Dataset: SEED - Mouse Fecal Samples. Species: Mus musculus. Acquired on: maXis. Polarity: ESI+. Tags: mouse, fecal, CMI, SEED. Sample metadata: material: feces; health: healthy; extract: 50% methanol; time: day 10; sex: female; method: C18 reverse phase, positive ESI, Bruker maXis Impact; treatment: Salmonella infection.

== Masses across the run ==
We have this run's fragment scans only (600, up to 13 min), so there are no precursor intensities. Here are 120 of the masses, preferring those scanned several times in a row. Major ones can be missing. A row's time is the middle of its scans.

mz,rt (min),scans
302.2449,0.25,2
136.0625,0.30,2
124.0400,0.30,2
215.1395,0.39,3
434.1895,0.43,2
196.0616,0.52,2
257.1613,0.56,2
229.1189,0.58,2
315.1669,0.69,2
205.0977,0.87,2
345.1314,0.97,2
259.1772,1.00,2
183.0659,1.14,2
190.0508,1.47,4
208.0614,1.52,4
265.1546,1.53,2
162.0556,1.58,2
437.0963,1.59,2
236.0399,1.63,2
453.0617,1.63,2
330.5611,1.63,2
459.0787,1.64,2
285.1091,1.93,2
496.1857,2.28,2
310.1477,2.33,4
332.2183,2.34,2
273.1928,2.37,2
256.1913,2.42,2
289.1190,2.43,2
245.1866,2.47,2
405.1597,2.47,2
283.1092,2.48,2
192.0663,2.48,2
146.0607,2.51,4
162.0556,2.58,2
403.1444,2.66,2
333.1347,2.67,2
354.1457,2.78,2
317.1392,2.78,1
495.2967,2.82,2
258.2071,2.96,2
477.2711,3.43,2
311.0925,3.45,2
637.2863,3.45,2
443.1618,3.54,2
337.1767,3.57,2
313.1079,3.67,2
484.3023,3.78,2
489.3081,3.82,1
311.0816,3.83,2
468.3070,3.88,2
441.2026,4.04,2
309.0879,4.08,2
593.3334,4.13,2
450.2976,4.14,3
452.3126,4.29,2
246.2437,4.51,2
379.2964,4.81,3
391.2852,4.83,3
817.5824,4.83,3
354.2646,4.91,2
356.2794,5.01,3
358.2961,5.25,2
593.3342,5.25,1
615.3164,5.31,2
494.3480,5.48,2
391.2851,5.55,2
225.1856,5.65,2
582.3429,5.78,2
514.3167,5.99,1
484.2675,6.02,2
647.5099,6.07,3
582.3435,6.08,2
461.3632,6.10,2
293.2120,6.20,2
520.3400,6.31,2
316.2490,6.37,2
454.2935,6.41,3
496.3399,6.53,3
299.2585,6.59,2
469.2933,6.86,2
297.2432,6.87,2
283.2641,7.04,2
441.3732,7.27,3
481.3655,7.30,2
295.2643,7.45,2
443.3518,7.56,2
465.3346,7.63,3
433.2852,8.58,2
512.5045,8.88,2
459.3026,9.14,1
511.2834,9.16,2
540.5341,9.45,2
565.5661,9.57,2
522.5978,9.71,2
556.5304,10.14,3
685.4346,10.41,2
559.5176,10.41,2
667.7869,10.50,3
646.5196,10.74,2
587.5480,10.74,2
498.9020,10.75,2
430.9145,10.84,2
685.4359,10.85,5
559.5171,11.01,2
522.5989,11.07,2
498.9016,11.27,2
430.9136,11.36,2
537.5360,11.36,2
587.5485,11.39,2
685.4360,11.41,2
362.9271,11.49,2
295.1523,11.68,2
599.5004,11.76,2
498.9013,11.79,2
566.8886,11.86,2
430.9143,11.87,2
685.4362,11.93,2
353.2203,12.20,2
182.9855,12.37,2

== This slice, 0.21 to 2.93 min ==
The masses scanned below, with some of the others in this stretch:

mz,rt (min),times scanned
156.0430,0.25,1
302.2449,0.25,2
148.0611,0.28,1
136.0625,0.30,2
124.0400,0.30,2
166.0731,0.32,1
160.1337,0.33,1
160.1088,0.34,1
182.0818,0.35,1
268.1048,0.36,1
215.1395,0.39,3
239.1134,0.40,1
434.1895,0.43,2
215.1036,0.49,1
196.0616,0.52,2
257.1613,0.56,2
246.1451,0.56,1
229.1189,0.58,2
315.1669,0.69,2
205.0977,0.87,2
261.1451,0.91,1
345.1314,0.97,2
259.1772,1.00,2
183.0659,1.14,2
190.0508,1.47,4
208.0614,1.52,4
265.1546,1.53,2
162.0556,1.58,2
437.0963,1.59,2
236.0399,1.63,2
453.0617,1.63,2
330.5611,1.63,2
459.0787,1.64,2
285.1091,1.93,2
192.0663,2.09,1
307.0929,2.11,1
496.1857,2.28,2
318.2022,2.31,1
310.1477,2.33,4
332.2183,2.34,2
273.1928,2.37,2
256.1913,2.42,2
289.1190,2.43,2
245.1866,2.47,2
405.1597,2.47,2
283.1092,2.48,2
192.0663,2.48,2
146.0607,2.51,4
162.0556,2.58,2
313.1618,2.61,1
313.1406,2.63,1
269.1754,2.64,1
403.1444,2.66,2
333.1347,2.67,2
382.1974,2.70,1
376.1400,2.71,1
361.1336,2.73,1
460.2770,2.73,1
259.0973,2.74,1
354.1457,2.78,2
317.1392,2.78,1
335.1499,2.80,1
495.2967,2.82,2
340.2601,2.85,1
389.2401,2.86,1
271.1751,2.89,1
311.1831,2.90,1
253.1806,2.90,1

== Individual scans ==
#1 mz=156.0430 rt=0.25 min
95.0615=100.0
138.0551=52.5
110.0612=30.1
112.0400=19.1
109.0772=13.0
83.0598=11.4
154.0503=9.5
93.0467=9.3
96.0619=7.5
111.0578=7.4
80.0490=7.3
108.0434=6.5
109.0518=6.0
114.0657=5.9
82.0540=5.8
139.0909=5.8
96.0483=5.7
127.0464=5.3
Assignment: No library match. No confident formula. Low-mass fragments fit 112.0400 C5H6NO2+.

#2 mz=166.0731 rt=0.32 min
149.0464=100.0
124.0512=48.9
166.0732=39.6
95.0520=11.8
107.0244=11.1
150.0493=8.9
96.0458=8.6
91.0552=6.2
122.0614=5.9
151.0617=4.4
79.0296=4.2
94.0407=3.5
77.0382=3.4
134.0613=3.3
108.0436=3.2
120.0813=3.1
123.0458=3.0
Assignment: C6H8N5O+; most likely C6H7N5O as [M+H]+. No structure assigned. (p = 0.98). Likely class: Imidazopyrimidines.
Assigned peaks:
  79.0296 C4H3N2+
  107.0244 C5H3N2O+
  124.0512 C5H6N3O+
  149.0464 C6H5N4O+
  166.0732 C6H8N5O+ (precursor)
Chance of each structure for C6H7N5O [M+H]+:
  7-MeG, Cn1cnc2nc(N)nc(O)c21 0.14
  9-Methylguanine, Cn1cnc2c(O)nc(N)nc21 0.05
  1-Methylguanine, Cn1c(N)nc2nc[nH]c2c1=O 0.04
  not listed 0.77

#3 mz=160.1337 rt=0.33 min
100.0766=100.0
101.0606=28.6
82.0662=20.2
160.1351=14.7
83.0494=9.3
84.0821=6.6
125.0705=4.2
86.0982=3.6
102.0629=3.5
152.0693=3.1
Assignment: Ion formula C8H18NO2+; adduct and structure open. (p = 1.00).
Assigned peaks:
  82.0662 C5H8N+
  83.0494 C5H7O+
  84.0821 C5H10N+
  100.0766 C5H10NO+
  101.0606 C5H9O2+
  160.1351 C8H18NO2+ (precursor)

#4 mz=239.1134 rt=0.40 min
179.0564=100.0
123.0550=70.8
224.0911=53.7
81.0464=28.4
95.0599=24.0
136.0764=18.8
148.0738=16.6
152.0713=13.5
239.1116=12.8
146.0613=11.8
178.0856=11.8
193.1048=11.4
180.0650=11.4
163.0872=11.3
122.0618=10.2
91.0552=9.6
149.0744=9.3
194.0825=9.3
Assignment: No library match. No confident formula. Low-mass fragments fit 152.0713 C8H10NO2+, 136.0764 C8H10NO+. Possible markers: 136.0764 (tyrosine immonium).

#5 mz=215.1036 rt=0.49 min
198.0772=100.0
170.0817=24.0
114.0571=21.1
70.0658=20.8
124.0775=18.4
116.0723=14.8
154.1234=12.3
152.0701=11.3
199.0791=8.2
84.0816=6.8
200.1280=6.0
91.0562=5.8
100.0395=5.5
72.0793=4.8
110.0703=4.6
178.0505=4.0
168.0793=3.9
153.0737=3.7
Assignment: Best ion formula, uncertain: C9H15N2O4+. The call may need more than this one scan. (p = 0.78).
Assigned peaks:
  70.0658 C4H8N+
  84.0816 C5H10N+
  100.0395 C4H6NO2+
  170.0817 C8H12NO3+
  198.0772 C9H12NO4+
Chance of each structure for C9H14N2O4 [M+H]+:
  NC(=O)CCC(=O)N1CCCC1C(=O)O (in silico) 0.16
  not listed 0.84

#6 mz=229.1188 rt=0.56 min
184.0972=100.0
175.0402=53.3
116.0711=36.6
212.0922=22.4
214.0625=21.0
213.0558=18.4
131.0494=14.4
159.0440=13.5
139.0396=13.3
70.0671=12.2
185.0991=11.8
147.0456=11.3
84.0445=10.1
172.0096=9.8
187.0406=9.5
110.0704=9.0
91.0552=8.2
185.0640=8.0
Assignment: C10H17N2O4+; most likely C10H16N2O4 as [M+H]+. No structure assigned. (p = 0.90). Likely class: Carboxylic acids and derivatives.
Assigned peaks:
  84.0445 C4H6NO+
  91.0552 C7H7+
  116.0711 C5H10NO2+
  131.0494 C9H7O+
  139.0396 C7H7O3+
  147.0456 C9H7O2+
  184.0972 C9H14NO3+
  212.0922 C10H14NO4+
Chance of each structure for C10H16N2O4 [M+H]+:
  NC(=O)CCCC(=O)N1CCCC1C(=O)O (in silico) 0.22
  CC(CC(N)=O)C(=O)N1CCCC1C(=O)O 0.04
  not listed 0.74

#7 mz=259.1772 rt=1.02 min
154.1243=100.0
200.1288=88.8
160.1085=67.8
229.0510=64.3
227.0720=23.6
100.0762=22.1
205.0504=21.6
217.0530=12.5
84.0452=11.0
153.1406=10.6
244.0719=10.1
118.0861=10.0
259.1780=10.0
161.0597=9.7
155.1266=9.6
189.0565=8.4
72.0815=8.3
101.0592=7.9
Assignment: C11H23N4O3+; most likely C11H22N4O3 as [M+H]+. No structure assigned. (p = 0.94).
Assigned peaks:
  72.0815 C4H10N+
  84.0452 C4H6NO+
  100.0762 C5H10NO+
  118.0861 C5H12NO2+
  154.1243 C9H16NO+
  160.1085 C6H14N3O2+
  200.1288 C10H18NO3+
  259.1780 C11H23N4O3+ (precursor)
Chance of each structure for C11H22N4O3 [M+H]+:
  CC(C)C(NC(=O)CCCCN=C(N)N)C(=O)O (in silico) 0.15
  not listed 0.85

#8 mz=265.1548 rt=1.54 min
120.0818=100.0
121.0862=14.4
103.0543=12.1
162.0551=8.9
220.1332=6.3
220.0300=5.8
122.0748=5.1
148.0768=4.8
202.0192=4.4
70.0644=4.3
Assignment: C14H21N2O3+; most likely C14H20N2O3 as [M+H]+. No structure assigned. (p = 0.95).
Assigned peaks:
  103.0543 C8H7+
  120.0818 C8H10N+
  148.0768 C9H10NO+
  162.0551 C9H8NO2+
  220.1332 C13H18NO2+
Chance of each structure for C14H20N2O3 [M+H]+:
  Phenylalanylvaline, CC(C)C(NC(=O)C(N)Cc1ccccc1)C(=O)O 0.09
  CC(C)C(NC(=O)CNCc1ccccc1)C(=O)O 0.05
  not listed 0.86

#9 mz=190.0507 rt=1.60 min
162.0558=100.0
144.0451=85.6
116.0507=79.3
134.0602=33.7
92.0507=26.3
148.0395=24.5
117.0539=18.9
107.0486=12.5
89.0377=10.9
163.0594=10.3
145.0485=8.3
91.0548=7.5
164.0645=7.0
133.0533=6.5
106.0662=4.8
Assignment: Ion formula C10H8NO3+; adduct and structure open. (p = 1.00).
Assigned peaks:
  91.0548 C7H7+
  92.0507 C6H6N+
  106.0662 C7H8N+
  116.0507 C8H6N+
  134.0602 C8H8NO+
  144.0451 C9H6NO+
  148.0395 C8H6NO2+
  162.0558 C9H8NO2+

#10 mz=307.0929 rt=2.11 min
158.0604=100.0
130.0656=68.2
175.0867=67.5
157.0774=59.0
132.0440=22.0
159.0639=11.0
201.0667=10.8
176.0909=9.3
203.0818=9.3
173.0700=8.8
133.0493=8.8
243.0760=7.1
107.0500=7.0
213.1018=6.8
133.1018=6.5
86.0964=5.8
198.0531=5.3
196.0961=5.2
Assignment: C14H15N2O6+; most likely C14H14N2O6 as [M+H]+. No structure assigned. (p = 0.94).
Assigned peaks:
  107.0500 C7H7O+
  130.0656 C9H8N+
  132.0440 C8H6NO+
  133.1018 C10H13+
  157.0774 C10H9N2+
  158.0604 C10H8NO+
  175.0867 C10H11N2O+
  201.0667 C11H9N2O2+
  203.0818 C11H11N2O2+

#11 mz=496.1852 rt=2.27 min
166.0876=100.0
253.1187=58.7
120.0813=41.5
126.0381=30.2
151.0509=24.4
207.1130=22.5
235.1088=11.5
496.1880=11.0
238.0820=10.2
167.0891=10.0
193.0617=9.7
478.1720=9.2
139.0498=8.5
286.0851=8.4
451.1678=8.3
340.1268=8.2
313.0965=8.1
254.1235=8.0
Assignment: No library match. No confident formula. Low-mass fragments fit 166.0876 C9H12NO2+, 120.0813 C8H10N+. Possible markers: 120.0813 (phenylalanine immonium).

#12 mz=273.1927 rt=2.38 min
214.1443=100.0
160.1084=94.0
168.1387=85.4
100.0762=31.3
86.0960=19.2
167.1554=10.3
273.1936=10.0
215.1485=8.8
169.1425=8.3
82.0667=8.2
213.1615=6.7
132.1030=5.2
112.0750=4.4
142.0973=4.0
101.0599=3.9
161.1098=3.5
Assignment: C12H25N4O3+; most likely C12H24N4O3 as [M+H]+. No structure assigned. (p = 0.97).
Assigned peaks:
  86.0960 C5H12N+
  100.0762 C5H10NO+
  132.1030 C6H14NO2+
  160.1084 C6H14N3O2+
  167.1554 C10H19N2+
  168.1387 C10H18NO+
  213.1615 C11H21N2O2+
  214.1443 C11H20NO3+
  273.1936 C12H25N4O3+ (precursor)
Chance of each structure for C12H24N4O3 [M+H]+:
  CCC(C)C(NC(=O)CCCCNC(=N)N)C(=O)O (in silico) 0.18
  CC(C)CC(NC(=O)CCCCNC(=N)N)C(=O)O (in silico) 0.04
  not listed 0.78

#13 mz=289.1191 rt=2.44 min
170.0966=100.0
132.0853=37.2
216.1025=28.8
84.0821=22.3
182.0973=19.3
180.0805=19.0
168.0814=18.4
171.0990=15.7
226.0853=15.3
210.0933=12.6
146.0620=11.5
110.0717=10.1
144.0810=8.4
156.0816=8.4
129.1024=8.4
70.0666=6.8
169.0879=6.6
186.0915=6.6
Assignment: C15H17N2O4+; most likely C15H16N2O4 as [M+H]+. No structure assigned. (p = 0.95).
Assigned peaks:
  84.0821 C5H10N+
  144.0810 C10H10N+
  156.0816 C11H10N+
  168.0814 C12H10N+
  170.0966 C12H12N+
  182.0973 C13H12N+
  186.0915 C12H12NO+
  210.0933 C14H12NO+
  216.1025 C13H14NO2+
Chance of each structure for C15H16N2O4 [M+H]+:
  O=C(O)CCC1NC(C(=O)O)Cc2c1[nH]c1ccccc21 0.49
  O=C(O)CCC1(C(=O)O)NCCc2c1[nH]c1ccccc21 0.09
  not listed 0.42

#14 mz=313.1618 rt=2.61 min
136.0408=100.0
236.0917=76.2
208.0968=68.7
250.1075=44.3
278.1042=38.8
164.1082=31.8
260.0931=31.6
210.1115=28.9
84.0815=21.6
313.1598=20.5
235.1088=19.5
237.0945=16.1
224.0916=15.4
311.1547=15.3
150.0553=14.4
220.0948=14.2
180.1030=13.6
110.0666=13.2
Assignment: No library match. No confident formula. Low-mass fragments fit 84.0815 C5H10N+. Possible markers: 84.0815 (lysine or pipecolate immonium).

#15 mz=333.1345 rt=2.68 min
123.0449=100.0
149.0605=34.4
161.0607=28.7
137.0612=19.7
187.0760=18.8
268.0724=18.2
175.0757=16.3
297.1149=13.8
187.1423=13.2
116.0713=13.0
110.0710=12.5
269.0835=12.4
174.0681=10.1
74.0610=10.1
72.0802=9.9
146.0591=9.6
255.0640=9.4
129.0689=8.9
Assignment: Ion formula C18H21O6+; adduct and structure open. (p = 0.98).
Assigned peaks:
  123.0449 C7H7O2+
  137.0612 C8H9O2+
  149.0605 C9H9O2+
  161.0607 C10H9O2+
  174.0681 C11H10O2+•
  175.0757 C11H11O2+
  187.0760 C12H11O2+
  297.1149 C18H17O4+

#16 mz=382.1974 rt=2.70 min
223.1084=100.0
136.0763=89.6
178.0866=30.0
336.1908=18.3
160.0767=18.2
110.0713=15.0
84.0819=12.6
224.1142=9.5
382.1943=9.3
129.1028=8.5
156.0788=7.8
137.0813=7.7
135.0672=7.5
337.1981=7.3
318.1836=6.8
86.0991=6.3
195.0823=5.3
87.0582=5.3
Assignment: C18H28N3O6+; most likely C18H27N3O6 as [M+H]+. No structure assigned. (p = 0.94).
Assigned peaks:
  84.0819 C5H10N+
  110.0713 C5H8N3+
  129.1028 C6H13N2O+
  136.0763 C8H10NO+
  160.0767 C10H10NO+
  178.0866 C10H12NO2+
  195.0823 C14H11O+
  223.1084 C11H15N2O3+
  318.1836 C17H24N3O3+
Chance of each structure for C18H27N3O6 [M+H]+:
  Ser-Tyr-Leu, CC(C)CC(NC(=O)C(Cc1ccc(O)cc1)NC(=O)C(N)CO)C(=O)O 0.08
  Ser-Tyr-Ile, CCC(C)C(NC(=O)C(Cc1ccc(O)cc1)NC(=O)C(N)CO)C(=O)O 0.07
  Tyr-Ser-Leu, CC(C)CC(NC(=O)C(CO)NC(=O)C(N)Cc1ccc(O)cc1)C(=O)O 0.03
  not listed 0.82

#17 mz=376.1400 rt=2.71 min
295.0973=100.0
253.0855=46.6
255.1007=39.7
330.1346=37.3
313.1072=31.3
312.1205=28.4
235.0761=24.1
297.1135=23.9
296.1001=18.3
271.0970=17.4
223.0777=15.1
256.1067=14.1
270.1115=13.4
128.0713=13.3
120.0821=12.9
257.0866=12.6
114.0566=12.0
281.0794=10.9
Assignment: Ion formula C19H22NO7+; adduct and structure open. (p = 0.97).
Assigned peaks:
  235.0761 C16H11O2+
  270.1115 C13H18O6+•
  271.0970 C16H15O4+
  295.0973 C18H15O4+
  297.1135 C18H17O4+
  312.1205 C15H20O7+•
  313.1072 C18H17O5+
  330.1346 C18H20NO5+

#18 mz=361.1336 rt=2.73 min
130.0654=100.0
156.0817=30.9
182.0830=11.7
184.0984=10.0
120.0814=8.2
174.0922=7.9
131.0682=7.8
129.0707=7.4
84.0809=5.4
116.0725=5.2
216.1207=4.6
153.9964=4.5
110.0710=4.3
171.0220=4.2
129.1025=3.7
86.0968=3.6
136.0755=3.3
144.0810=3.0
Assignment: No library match. No confident formula. Low-mass fragments fit 156.0817 C11H10N+, 130.0654 C9H8N+, 129.0707 C10H9+, 120.0814 C8H10N+, 84.0809 C5H10N+. Possible markers: 130.0654 (indole methylene).

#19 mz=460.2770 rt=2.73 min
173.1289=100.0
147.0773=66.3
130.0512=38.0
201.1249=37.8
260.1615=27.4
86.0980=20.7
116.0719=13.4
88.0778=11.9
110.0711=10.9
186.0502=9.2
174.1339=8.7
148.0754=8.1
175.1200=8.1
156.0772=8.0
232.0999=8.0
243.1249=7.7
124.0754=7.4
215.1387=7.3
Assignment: C20H38N5O7+; most likely C20H37N5O7 as [M+H]+. No structure assigned. (p = 0.86).
Assigned peaks:
  110.0711 C5H8N3+
  116.0719 C5H10NO2+
  124.0754 C7H10NO+
  130.0512 C5H8NO3+
  147.0773 C5H11N2O3+
  156.0772 C6H10N3O2+
  173.1289 C8H17N2O2+
  175.1200 C6H15N4O2+
  201.1249 C9H17N2O3+
  260.1615 C11H22N3O4+

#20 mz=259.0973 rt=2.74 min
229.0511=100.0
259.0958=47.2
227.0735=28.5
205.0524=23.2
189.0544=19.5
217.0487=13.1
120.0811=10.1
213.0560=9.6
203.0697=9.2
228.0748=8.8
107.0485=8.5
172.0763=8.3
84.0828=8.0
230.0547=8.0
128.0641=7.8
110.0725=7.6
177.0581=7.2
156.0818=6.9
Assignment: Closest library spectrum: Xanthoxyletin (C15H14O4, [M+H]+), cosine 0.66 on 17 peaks; too weak to name it. No confident formula. Low-mass fragments fit 156.0818 C11H10N+, 120.0811 C8H10N+.

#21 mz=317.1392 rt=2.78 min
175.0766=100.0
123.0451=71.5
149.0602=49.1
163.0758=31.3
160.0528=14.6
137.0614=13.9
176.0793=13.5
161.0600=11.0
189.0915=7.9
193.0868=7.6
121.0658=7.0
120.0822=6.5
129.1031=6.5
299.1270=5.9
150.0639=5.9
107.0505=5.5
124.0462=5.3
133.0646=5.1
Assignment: Ion formula C18H21O5+; adduct and structure open. (p = 0.98).
Assigned peaks:
  107.0505 C7H7O+
  121.0658 C8H9O+
  123.0451 C7H7O2+
  133.0646 C9H9O+
  149.0602 C9H9O2+
  160.0528 C10H8O2+•
  161.0600 C10H9O2+
  163.0758 C10H11O2+
  175.0766 C11H11O2+
  189.0915 C12H13O2+
  193.0868 C11H13O3+

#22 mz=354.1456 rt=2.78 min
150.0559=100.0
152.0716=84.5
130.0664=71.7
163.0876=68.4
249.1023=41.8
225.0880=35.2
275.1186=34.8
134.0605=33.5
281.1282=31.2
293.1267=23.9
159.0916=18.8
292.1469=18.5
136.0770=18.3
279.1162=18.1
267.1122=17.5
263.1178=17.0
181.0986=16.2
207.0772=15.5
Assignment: C19H20N3O4+; most likely C19H19N3O4 as [M+H]+. No structure assigned. (p = 0.86).
Assigned peaks:
  130.0664 C9H8N+
  134.0605 C8H8NO+
  136.0770 C8H10NO+
  150.0559 C8H8NO2+
  152.0716 C8H10NO2+
  159.0916 C10H11N2+
  163.0876 C9H11N2O+
  181.0986 C9H13N2O2+
  207.0772 C10H11N2O3+
  225.0880 C10H13N2O4+
  249.1023 C16H13N2O+
  263.1178 C17H15N2O+
  275.1186 C18H15N2O+
  292.1469 C18H18N3O+
Chance of each structure for C19H19N3O4 [M+H]+:
  Cc1ncc(CO)c(C2NC(C(=O)O)Cc3c2[nH]c2ccccc32)c1O 0.46
  Cc1ncc(CO)c(C=NC(Cc2c[nH]c3ccccc23)C(=O)O)c1O 0.09
  O=C(O)C1=CC(=CC=NC(Cc2c[nH]c3ccccc23)C(=O)O)CCN1 0.03
  not listed 0.42

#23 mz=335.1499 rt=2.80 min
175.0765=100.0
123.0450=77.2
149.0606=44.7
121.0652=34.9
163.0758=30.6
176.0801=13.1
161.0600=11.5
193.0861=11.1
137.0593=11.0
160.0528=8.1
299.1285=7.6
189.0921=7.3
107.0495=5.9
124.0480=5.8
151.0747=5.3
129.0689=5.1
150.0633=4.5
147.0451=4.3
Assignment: C18H23O6+; most likely C18H22O6 as [M+H]+. No structure assigned. (p = 0.91).
Assigned peaks:
  107.0495 C7H7O+
  121.0652 C8H9O+
  123.0450 C7H7O2+
  147.0451 C9H7O2+
  149.0606 C9H9O2+
  161.0600 C10H9O2+
  163.0758 C10H11O2+
  175.0765 C11H11O2+
  189.0921 C12H13O2+
  193.0861 C11H13O3+
  299.1285 C18H19O4+

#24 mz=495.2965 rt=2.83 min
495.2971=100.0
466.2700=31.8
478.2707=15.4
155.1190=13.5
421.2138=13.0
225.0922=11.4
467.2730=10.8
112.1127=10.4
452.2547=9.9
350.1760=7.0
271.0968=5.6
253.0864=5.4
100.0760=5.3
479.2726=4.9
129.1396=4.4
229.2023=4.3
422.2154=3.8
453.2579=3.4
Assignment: C28H39N4O4+; most likely C28H38N4O4 as [M+H]+. No structure assigned. (p = 0.77).
Assigned peaks:
  100.0760 C5H10NO+
  112.1127 C7H14N+
  129.1396 C7H17N2+
  155.1190 C8H15N2O+
  225.0922 C15H13O2+
  229.2023 C11H25N4O+
  253.0864 C16H13O3+
  271.0968 C16H15O4+
  350.1760 C22H24NO3+
  421.2138 C25H29N2O4+
  452.2547 C26H34N3O4+
  466.2700 C27H36N3O4+
  478.2707 C28H36N3O4+
  495.2971 C28H39N4O4+ (precursor)
Chance of each structure for C28H38N4O4 [M+H]+:
  O=C1CC2NCCCNCCCCN(CCCN1)C(=O)CCc1ccc(O)c(c1)Oc1ccc2cc1 (in silico) 0.17
  not listed 0.83

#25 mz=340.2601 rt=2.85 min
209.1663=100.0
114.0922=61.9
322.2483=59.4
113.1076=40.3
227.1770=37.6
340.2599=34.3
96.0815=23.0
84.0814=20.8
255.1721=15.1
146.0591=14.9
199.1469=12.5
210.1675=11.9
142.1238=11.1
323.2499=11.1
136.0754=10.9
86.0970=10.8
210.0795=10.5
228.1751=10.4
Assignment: C18H34N3O3+; most likely C18H33N3O3 as [M+H]+. No structure assigned. (p = 0.71).
Assigned peaks:
  84.0814 C5H10N+
  86.0970 C5H12N+
  96.0815 C6H10N+
  113.1076 C6H13N2+
  114.0922 C6H12NO+
  136.0754 C8H10NO+
  142.1238 C8H16NO+
  209.1663 C12H21N2O+
  227.1770 C12H23N2O2+
  228.1751 C16H22N+
  255.1721 C13H23N2O3+
  340.2599 C18H34N3O3+ (precursor)
Chance of each structure for C18H33N3O3 [M+H]+:
  CC1CCCN1C(=O)C(NC(=O)CN1CCC(O)CC1)C(C)(C)C 0.15
  CCC(C)C1NC(=O)C(CC(C)C)NC(=O)C(CC(C)C)NC1=O (in silico) 0.03
  not listed 0.82

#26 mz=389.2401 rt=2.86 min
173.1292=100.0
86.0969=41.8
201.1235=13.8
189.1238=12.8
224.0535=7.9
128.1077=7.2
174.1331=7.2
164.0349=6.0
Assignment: C17H33N4O6+; most likely C17H32N4O6 as [M+H]+. No structure assigned. (p = 0.97).
Assigned peaks:
  86.0969 C5H12N+
  128.1077 C7H14NO+
  164.0349 C8H6NO3+
  173.1292 C8H17N2O2+
  189.1238 C8H17N2O3+
  201.1235 C9H17N2O3+

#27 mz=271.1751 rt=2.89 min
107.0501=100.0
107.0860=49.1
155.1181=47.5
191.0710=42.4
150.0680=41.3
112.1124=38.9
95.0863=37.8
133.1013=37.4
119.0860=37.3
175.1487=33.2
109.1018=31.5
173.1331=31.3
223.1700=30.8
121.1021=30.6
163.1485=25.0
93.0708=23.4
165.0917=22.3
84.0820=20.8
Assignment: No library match. No confident formula. Low-mass fragments fit 121.1021 C9H13+, 112.1124 C7H14N+, 109.1018 C8H13+, 95.0863 C7H11+, 93.0708 C7H9+.

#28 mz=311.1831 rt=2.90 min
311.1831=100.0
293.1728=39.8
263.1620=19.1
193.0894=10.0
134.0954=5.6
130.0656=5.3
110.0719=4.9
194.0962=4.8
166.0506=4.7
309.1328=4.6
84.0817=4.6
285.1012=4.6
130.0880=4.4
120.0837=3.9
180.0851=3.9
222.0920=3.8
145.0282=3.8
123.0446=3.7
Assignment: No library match. No confident formula. Neutral losses: H2O to 293.1728. Low-mass fragments fit 130.0656 C9H8N+, 84.0817 C5H10N+.

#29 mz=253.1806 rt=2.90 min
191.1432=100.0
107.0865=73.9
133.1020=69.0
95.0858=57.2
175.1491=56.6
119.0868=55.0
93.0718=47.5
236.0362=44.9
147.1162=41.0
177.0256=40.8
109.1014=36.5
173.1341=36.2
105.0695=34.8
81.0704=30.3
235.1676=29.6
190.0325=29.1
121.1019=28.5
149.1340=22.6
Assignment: Ion formula C15H25O3+; adduct and structure open. (p = 1.00).
Assigned peaks:
  81.0704 C6H9+
  95.0858 C7H11+
  105.0695 C8H9+
  107.0865 C8H11+
  109.1014 C8H13+
  119.0868 C9H11+
  121.1019 C9H13+
  133.1020 C10H13+
  149.1340 C11H17+
  173.1341 C13H17+
  175.1491 C13H19+
  191.1432 C13H19O+

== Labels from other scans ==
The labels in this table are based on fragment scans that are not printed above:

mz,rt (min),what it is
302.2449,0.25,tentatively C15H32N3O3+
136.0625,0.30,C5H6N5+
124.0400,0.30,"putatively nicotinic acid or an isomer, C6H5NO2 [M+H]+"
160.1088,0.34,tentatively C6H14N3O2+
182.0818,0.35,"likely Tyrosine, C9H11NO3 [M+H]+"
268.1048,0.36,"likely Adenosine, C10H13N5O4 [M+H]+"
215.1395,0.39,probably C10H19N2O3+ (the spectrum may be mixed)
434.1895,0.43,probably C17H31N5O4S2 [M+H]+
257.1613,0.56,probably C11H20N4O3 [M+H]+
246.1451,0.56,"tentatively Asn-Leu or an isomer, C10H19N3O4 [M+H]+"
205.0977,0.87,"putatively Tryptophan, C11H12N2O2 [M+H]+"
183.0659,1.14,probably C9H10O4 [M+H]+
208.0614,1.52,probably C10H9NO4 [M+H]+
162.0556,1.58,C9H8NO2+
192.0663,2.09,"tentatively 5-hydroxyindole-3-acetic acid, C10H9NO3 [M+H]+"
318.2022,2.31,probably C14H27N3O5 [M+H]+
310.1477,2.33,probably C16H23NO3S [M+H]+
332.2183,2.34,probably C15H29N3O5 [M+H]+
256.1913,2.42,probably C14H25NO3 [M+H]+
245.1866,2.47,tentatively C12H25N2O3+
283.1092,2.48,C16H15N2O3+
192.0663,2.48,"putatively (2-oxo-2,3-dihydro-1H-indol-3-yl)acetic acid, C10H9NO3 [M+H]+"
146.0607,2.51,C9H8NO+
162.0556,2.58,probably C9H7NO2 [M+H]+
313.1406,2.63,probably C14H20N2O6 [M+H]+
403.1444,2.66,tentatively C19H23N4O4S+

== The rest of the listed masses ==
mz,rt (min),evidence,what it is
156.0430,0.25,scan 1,not assigned
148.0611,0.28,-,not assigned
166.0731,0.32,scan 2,probably C6H7N5O [M+H]+
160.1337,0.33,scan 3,C8H18NO2+
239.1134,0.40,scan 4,not assigned
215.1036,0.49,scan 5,tentatively C9H15N2O4+
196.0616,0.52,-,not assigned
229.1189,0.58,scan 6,probably C10H16N2O4 [M+H]+
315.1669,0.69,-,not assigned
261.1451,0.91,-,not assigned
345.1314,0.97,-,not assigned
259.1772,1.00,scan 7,probably C11H22N4O3 [M+H]+
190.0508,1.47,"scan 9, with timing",probably [M+H-H2O]+ of the molecule that gives 208.0614 (C10H9NO4)
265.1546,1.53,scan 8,probably C14H20N2O3 [M+H]+
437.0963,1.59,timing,probably [2M+Na]+ of the molecule that gives 208.0614 (C10H9NO4)
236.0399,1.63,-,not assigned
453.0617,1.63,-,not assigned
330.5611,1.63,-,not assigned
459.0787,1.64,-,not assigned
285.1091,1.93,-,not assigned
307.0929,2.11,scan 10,probably C14H14N2O6 [M+H]+
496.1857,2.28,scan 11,not assigned
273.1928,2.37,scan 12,probably C12H24N4O3 [M+H]+
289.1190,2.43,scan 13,probably C15H16N2O4 [M+H]+
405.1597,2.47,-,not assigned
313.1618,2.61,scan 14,not assigned
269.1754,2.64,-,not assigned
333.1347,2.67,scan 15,C18H21O6+
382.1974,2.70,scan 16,probably C18H27N3O6 [M+H]+
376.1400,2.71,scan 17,C19H22NO7+
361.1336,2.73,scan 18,not assigned
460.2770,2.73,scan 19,probably C20H37N5O7 [M+H]+
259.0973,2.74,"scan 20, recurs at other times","not assigned (perhaps background, or a peak's tail)"
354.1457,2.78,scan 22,probably C19H19N3O4 [M+H]+
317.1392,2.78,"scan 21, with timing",probably [M+H-H2O]+ of the molecule that gives 335.1499 (C18H22O6)
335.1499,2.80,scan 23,probably C18H22O6 [M+H]+
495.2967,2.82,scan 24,probably C28H38N4O4 [M+H]+
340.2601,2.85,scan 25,probably C18H33N3O3 [M+H]+
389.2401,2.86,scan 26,probably C17H32N4O6 [M+H]+
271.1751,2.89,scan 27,not assigned
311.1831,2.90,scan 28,not assigned
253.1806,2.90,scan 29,C15H25O3+

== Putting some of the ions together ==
- At 1.52 min, 3 masses probably come from one molecule, C10H9NO4: 208.0614 [M+H]+, 190.0508 [M+H-H2O]+ and 437.0963 [2M+Na]+.
- At 2.80 min, 2 masses probably come from one molecule, C18H22O6: 335.1499 [M+H]+ and 317.1392 [M+H-H2O]+.